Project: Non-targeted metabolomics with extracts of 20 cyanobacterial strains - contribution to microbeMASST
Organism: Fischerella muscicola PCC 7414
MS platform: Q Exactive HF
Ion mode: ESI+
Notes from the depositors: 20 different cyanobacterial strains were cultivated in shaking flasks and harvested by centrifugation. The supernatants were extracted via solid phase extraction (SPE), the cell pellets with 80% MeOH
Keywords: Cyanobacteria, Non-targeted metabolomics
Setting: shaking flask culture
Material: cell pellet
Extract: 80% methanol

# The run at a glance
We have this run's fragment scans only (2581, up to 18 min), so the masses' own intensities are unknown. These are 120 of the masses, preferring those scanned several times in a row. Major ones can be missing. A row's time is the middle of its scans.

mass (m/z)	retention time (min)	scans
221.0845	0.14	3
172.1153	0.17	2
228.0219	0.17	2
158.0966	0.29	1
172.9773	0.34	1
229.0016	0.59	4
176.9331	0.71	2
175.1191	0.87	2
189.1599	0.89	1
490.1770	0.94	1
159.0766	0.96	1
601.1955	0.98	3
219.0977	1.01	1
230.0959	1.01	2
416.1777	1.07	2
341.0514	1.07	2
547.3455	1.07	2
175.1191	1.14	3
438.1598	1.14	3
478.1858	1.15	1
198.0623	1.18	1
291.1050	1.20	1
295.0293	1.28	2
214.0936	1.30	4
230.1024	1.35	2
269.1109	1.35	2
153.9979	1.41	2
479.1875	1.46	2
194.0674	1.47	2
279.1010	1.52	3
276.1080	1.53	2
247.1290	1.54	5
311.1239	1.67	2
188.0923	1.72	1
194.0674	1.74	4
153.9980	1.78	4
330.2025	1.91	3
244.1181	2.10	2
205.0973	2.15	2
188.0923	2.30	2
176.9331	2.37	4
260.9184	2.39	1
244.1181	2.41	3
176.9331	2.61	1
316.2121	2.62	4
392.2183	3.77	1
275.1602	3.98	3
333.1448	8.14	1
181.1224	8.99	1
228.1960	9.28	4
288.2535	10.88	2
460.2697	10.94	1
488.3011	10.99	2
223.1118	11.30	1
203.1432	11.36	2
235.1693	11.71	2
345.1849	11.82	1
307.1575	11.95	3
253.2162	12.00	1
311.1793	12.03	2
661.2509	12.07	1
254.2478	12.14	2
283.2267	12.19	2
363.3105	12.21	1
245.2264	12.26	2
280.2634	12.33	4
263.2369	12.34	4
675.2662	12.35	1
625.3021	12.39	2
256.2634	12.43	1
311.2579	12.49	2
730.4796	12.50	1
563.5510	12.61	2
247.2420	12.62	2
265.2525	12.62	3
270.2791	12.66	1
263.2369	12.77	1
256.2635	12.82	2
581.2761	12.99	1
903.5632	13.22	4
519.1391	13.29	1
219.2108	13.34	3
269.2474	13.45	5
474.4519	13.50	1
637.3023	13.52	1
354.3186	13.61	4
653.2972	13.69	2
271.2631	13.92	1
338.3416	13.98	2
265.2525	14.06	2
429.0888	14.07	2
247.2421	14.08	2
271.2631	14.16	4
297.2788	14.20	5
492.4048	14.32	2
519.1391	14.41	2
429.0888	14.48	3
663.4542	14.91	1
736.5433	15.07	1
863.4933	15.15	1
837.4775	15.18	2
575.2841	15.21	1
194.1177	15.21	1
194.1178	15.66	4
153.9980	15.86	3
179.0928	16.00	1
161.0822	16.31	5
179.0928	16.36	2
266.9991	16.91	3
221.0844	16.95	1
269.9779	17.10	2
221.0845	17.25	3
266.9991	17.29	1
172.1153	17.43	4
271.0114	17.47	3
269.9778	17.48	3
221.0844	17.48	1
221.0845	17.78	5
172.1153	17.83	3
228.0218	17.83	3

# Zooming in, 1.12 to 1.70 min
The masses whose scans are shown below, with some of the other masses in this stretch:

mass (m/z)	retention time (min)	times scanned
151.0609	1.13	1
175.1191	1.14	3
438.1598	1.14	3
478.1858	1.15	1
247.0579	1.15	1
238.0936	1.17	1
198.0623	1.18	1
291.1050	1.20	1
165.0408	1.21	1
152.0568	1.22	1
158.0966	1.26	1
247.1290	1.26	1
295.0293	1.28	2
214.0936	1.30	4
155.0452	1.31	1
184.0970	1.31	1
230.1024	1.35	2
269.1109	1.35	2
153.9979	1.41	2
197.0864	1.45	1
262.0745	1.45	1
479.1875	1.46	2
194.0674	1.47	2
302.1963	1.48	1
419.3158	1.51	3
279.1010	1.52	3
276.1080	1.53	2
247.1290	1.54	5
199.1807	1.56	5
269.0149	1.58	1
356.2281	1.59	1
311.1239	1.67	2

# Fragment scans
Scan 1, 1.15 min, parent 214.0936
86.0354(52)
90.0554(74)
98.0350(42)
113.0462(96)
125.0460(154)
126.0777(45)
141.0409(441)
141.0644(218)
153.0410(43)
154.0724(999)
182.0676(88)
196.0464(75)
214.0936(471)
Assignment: Ion C7H12N5O3+, likely [M+H]+ of C7H11N5O3; structure open. Confidence 0.96. Likely class: Carboxylic acids and derivatives.
Possible structures for C7H11N5O3 [M+H]+ (probability):
COC(=O)CNc1nc(N)[nH]c(=O)c1N (in silico) (18%)
something else (82%)

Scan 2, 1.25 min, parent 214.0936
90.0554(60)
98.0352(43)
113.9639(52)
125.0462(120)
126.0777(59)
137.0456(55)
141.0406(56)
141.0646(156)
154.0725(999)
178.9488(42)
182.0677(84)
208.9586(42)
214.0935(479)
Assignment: Ion C7H12N5O3+, likely [M+H]+ of C7H11N5O3; structure open. Confidence 0.99. Likely class: Carboxylic acids and derivatives.
Possible structures for C7H11N5O3 [M+H]+ (probability):
COC(=O)CNc1nc(N)[nH]c(=O)c1N (in silico) (18%)
something else (82%)

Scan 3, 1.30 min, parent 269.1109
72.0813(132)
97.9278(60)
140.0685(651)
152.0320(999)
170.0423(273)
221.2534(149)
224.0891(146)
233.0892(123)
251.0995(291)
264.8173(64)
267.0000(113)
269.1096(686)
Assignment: Ion C10H18N2NaO5+, likely [M+Na]+ of C10H18N2O5; structure open. Confidence 0.96. Likely class: Carboxylic acids and derivatives.
Possible structures for C10H18N2O5 [M+Na]+ (probability):
gamma-glutamylvaline, CC(C)C(NC(=O)CCC(N)C(=O)O)C(=O)O (9%)
CC(C)C(N)C(=O)OC(=O)CCC(N)C(=O)O (7%)
something else (84%)

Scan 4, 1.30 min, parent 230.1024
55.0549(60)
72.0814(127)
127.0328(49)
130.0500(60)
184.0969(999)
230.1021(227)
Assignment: Ion C10H16NO5+, likely [M+H]+ of C10H15NO5; structure open. Confidence 0.82.
Possible structures for C10H15NO5 [M+H]+ (probability):
CC(C)C(C(=O)O)N1C(=O)CCC1C(=O)O (in silico) (16%)
CC(C)C(C(=O)O)N1CC(C(=O)O)CC1=O (5%)
something else (79%)

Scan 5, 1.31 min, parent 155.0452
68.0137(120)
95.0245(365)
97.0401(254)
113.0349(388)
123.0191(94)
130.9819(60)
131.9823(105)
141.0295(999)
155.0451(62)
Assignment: Ion C6H7N2O3+, likely [M+H]+ of C6H6N2O3; structure open. Confidence 0.96.
Possible structures for C6H6N2O3 [M+H]+ (probability):
methyl 2-oxo-1H-pyrazine-3-carboxylate, COC(=O)c1ncc[nH]c1=O (47%)
methyl 5-hydroxypyrimidine-2-carboxylate, COC(=O)c1ncc(O)cn1 (3%)
something else (50%)

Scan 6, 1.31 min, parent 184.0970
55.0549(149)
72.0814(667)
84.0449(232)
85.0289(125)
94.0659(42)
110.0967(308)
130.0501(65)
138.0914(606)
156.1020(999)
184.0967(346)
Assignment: Composition C9H14NO3+; not identified further. Possibly formed in the source. Confidence 1.00.

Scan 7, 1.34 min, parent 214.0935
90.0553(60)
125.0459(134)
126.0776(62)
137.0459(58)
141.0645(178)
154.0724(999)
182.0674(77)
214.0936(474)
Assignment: Ion C7H12N5O3+, likely [M+H]+ of C7H11N5O3; structure open. Confidence 1.00.
Possible structures for C7H11N5O3 [M+H]+ (probability):
COC(=O)CNc1nc(N)[nH]c(=O)c1N (in silico) (18%)
something else (82%)

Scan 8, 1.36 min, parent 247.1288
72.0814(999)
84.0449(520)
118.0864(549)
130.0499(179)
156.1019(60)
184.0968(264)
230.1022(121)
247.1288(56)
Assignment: Mass differences fit NH3 to 230.1022, C5H7NO3 to 118.0864. [M+H]+ of C10H18N2O5, probably gamma-glutamylvaline, CC(C)C(NC(=O)CCC(N)C(=O)O)C(=O)O. Confidence 0.71. Likely class: Carboxylic acids and derivatives.
Possible structures for C10H18N2O5 [M+H]+ (probability):
gamma-glutamylvaline, CC(C)C(NC(=O)CCC(N)C(=O)O)C(=O)O (71%)
2-amino-5-[[(1S)-1-carboxybutyl]amino]-5-oxopentanoic acid, CCCC(NC(=O)CCC(N)C(=O)O)C(=O)O (4%)
something else (25%)

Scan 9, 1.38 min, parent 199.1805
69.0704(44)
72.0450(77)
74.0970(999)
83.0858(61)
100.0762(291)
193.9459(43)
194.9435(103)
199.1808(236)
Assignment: Ion C11H23N2O+, likely [M+H]+ of C11H22N2O; structure open. Confidence 0.95. Likely class: Organic carbonic acids and derivatives.
Possible structures for C11H22N2O [M+H]+ (probability):
3-cyclohexyl-1,1-diethylurea, CCN(CC)C(=O)NC1CCCCC1 (20%)
something else (80%)

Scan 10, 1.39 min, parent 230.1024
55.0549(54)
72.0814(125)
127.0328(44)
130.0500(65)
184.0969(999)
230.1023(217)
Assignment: Ion C10H16NO5+, likely [M+H]+ of C10H15NO5; structure open. Confidence 0.82. Likely class: Carboxylic acids and derivatives.
Possible structures for C10H15NO5 [M+H]+ (probability):
CC(C)C(C(=O)O)N1C(=O)CCC1C(=O)O (in silico) (16%)
CC(C)C(C(=O)O)N1CC(C(=O)O)CC1=O (5%)
something else (79%)

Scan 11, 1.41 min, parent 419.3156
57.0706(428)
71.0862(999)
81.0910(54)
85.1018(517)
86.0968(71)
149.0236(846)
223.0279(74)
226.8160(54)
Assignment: Formula only (level 4): C26H42O4, [M+H]+.

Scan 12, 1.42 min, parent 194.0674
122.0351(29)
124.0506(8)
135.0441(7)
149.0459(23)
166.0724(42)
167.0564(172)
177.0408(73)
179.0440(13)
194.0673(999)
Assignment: Ion C7H8N5O2+, likely [M+H]+ of C7H7N5O2; structure open. Confidence 1.00. Likely class: Pteridines and derivatives.
Possible structures for C7H7N5O2 [M+H]+ (probability):
6-(hydroxymethyl)-2-imino-1H-pteridin-4-ol, N=c1nc(O)c2nc(CO)cnc2[nH]1 (43%)
2-amino-3-methyl-5H-pteridine-4,6-dione, Cn1c(N)nc2ncc(=O)[nH]c2c1=O (8%)
2-amino-7-methyl-3,5-dihydropteridine-4,6-dione, Cc1nc2[nH]c(=N)nc(O)c2[nH]c1=O (5%)
2-amino-3-methyl-8H-pteridine-4,7-dione, Cn1c(N)nc2[nH]c(=O)cnc2c1=O (3%)
something else (41%)

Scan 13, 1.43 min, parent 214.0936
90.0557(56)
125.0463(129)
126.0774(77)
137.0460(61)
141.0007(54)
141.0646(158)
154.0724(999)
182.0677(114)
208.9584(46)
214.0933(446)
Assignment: Ion C7H12N5O3+, likely [M+H]+ of C7H11N5O3; structure open. Confidence 0.99. Likely class: Carboxylic acids and derivatives.
Possible structures for C7H11N5O3 [M+H]+ (probability):
COC(=O)CNc1nc(N)[nH]c(=O)c1N (in silico) (18%)
something else (82%)

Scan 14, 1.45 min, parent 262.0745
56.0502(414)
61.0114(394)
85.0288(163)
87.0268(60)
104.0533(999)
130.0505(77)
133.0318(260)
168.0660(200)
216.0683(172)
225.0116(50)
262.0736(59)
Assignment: Assigned ions: 168.0660 C8H10NO3+, 133.0318 C5H9O2S+, 104.0533 C4H10NS+, 85.0288 C4H5O2+, 61.0114 C2H5S+, 56.0502 C3H6N+. Composition C10H16NO5S+; not identified further. Confidence 0.99. Likely class: Carboxylic acids and derivatives.
Possible structures for C10H15NO5S [M+H]+ (probability):
CSCCC(NC(=O)C1CCC(=O)O1)C(=O)O (in silico) (5%)
CSCCC(NC(=O)C1=COCCO1)C(=O)O (5%)
CSCCC(NC(=O)CCC(=O)C=O)C(=O)O (in silico) (4%)
something else (86%)

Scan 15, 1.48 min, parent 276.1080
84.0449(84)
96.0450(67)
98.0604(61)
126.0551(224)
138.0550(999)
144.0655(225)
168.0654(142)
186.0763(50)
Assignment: Peaks explained: 168.0654 C8H10NO3+, 144.0655 C6H10NO3+, 138.0550 C7H8NO2+, 126.0551 C6H8NO2+, 96.0450 C5H6NO+, 84.0449 C4H6NO+. Composition C11H18NO7+; not identified further. Confidence 1.00.

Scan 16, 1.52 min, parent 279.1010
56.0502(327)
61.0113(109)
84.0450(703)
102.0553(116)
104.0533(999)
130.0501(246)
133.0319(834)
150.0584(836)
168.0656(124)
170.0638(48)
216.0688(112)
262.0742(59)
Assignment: [M+H]+ of gamma-Glutamylmethionine (C10H18N2O5S); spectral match. CSCCC(N=C(O)CCC(N)C(=O)O)C(=O)O No standard was run, so an isomer is possible. Class: Organic acids and derivatives / Carboxylic acids and derivatives.

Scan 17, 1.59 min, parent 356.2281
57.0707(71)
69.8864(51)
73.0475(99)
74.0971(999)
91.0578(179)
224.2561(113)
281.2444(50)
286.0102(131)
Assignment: Small ions: 74.0971 C4H12N+. Formula candidates: C15H34NO8+, score 0.19.

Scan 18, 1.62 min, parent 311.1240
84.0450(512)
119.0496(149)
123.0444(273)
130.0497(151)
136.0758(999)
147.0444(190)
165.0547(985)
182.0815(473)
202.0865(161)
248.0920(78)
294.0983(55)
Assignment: Diagnostic: 136.0758 tyrosine immonium. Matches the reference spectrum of Glutamyltyrosine. Formula C14H18N2O6, ion [M+H]+, structure NC(CCC(=O)NC(Cc1ccc(O)cc1)C(=O)O)C(=O)O.

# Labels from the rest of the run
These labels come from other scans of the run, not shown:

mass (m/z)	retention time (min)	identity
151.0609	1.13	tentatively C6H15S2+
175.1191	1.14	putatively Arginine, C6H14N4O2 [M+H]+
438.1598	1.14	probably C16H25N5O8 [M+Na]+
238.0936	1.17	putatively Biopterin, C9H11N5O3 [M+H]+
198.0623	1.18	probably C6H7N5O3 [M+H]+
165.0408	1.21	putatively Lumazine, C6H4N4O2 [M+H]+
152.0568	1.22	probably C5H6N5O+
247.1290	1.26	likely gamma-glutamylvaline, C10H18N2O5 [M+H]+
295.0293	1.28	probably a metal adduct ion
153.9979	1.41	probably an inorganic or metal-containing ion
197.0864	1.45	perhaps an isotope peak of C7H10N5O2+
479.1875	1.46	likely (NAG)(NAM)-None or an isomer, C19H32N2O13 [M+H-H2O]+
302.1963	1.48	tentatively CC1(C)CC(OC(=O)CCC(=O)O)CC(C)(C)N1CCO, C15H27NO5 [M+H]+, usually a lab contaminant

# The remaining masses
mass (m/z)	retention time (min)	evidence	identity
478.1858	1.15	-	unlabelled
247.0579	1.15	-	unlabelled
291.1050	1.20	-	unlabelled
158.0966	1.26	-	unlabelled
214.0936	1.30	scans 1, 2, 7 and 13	probably C7H11N5O3 [M+H]+
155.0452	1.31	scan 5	probably C6H6N2O3 [M+H]+
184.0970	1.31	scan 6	C9H14NO3+
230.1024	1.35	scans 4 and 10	probably C10H15NO5 [M+H]+
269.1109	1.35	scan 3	probably C10H18N2O5 [M+Na]+
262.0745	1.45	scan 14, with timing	probably [M+H-NH3]+ of the molecule that gives 279.1010 (putatively gamma-Glutamylmethionine)
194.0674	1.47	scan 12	probably C7H7N5O2 [M+H]+
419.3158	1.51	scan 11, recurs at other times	probably C26H42O4 [M+H]+ (perhaps background, or a peak's tail)
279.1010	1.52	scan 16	putatively gamma-Glutamylmethionine, C10H18N2O5S [M+H]+
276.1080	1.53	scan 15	C11H18NO7+
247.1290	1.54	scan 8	likely gamma-glutamylvaline, C10H18N2O5 [M+H]+
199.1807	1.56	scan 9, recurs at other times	probably C11H22N2O [M+H]+ (perhaps background, or a peak's tail)
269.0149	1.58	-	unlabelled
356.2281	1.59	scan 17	unlabelled
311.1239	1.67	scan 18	putatively Glutamyltyrosine, C14H18N2O6 [M+H]+

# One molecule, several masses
- At 1.52 min, 2 masses probably come from one molecule, putatively gamma-Glutamylmethionine (C10H18N2O5S): 279.1010 [M+H]+ and 262.0745 [M+H-NH3]+.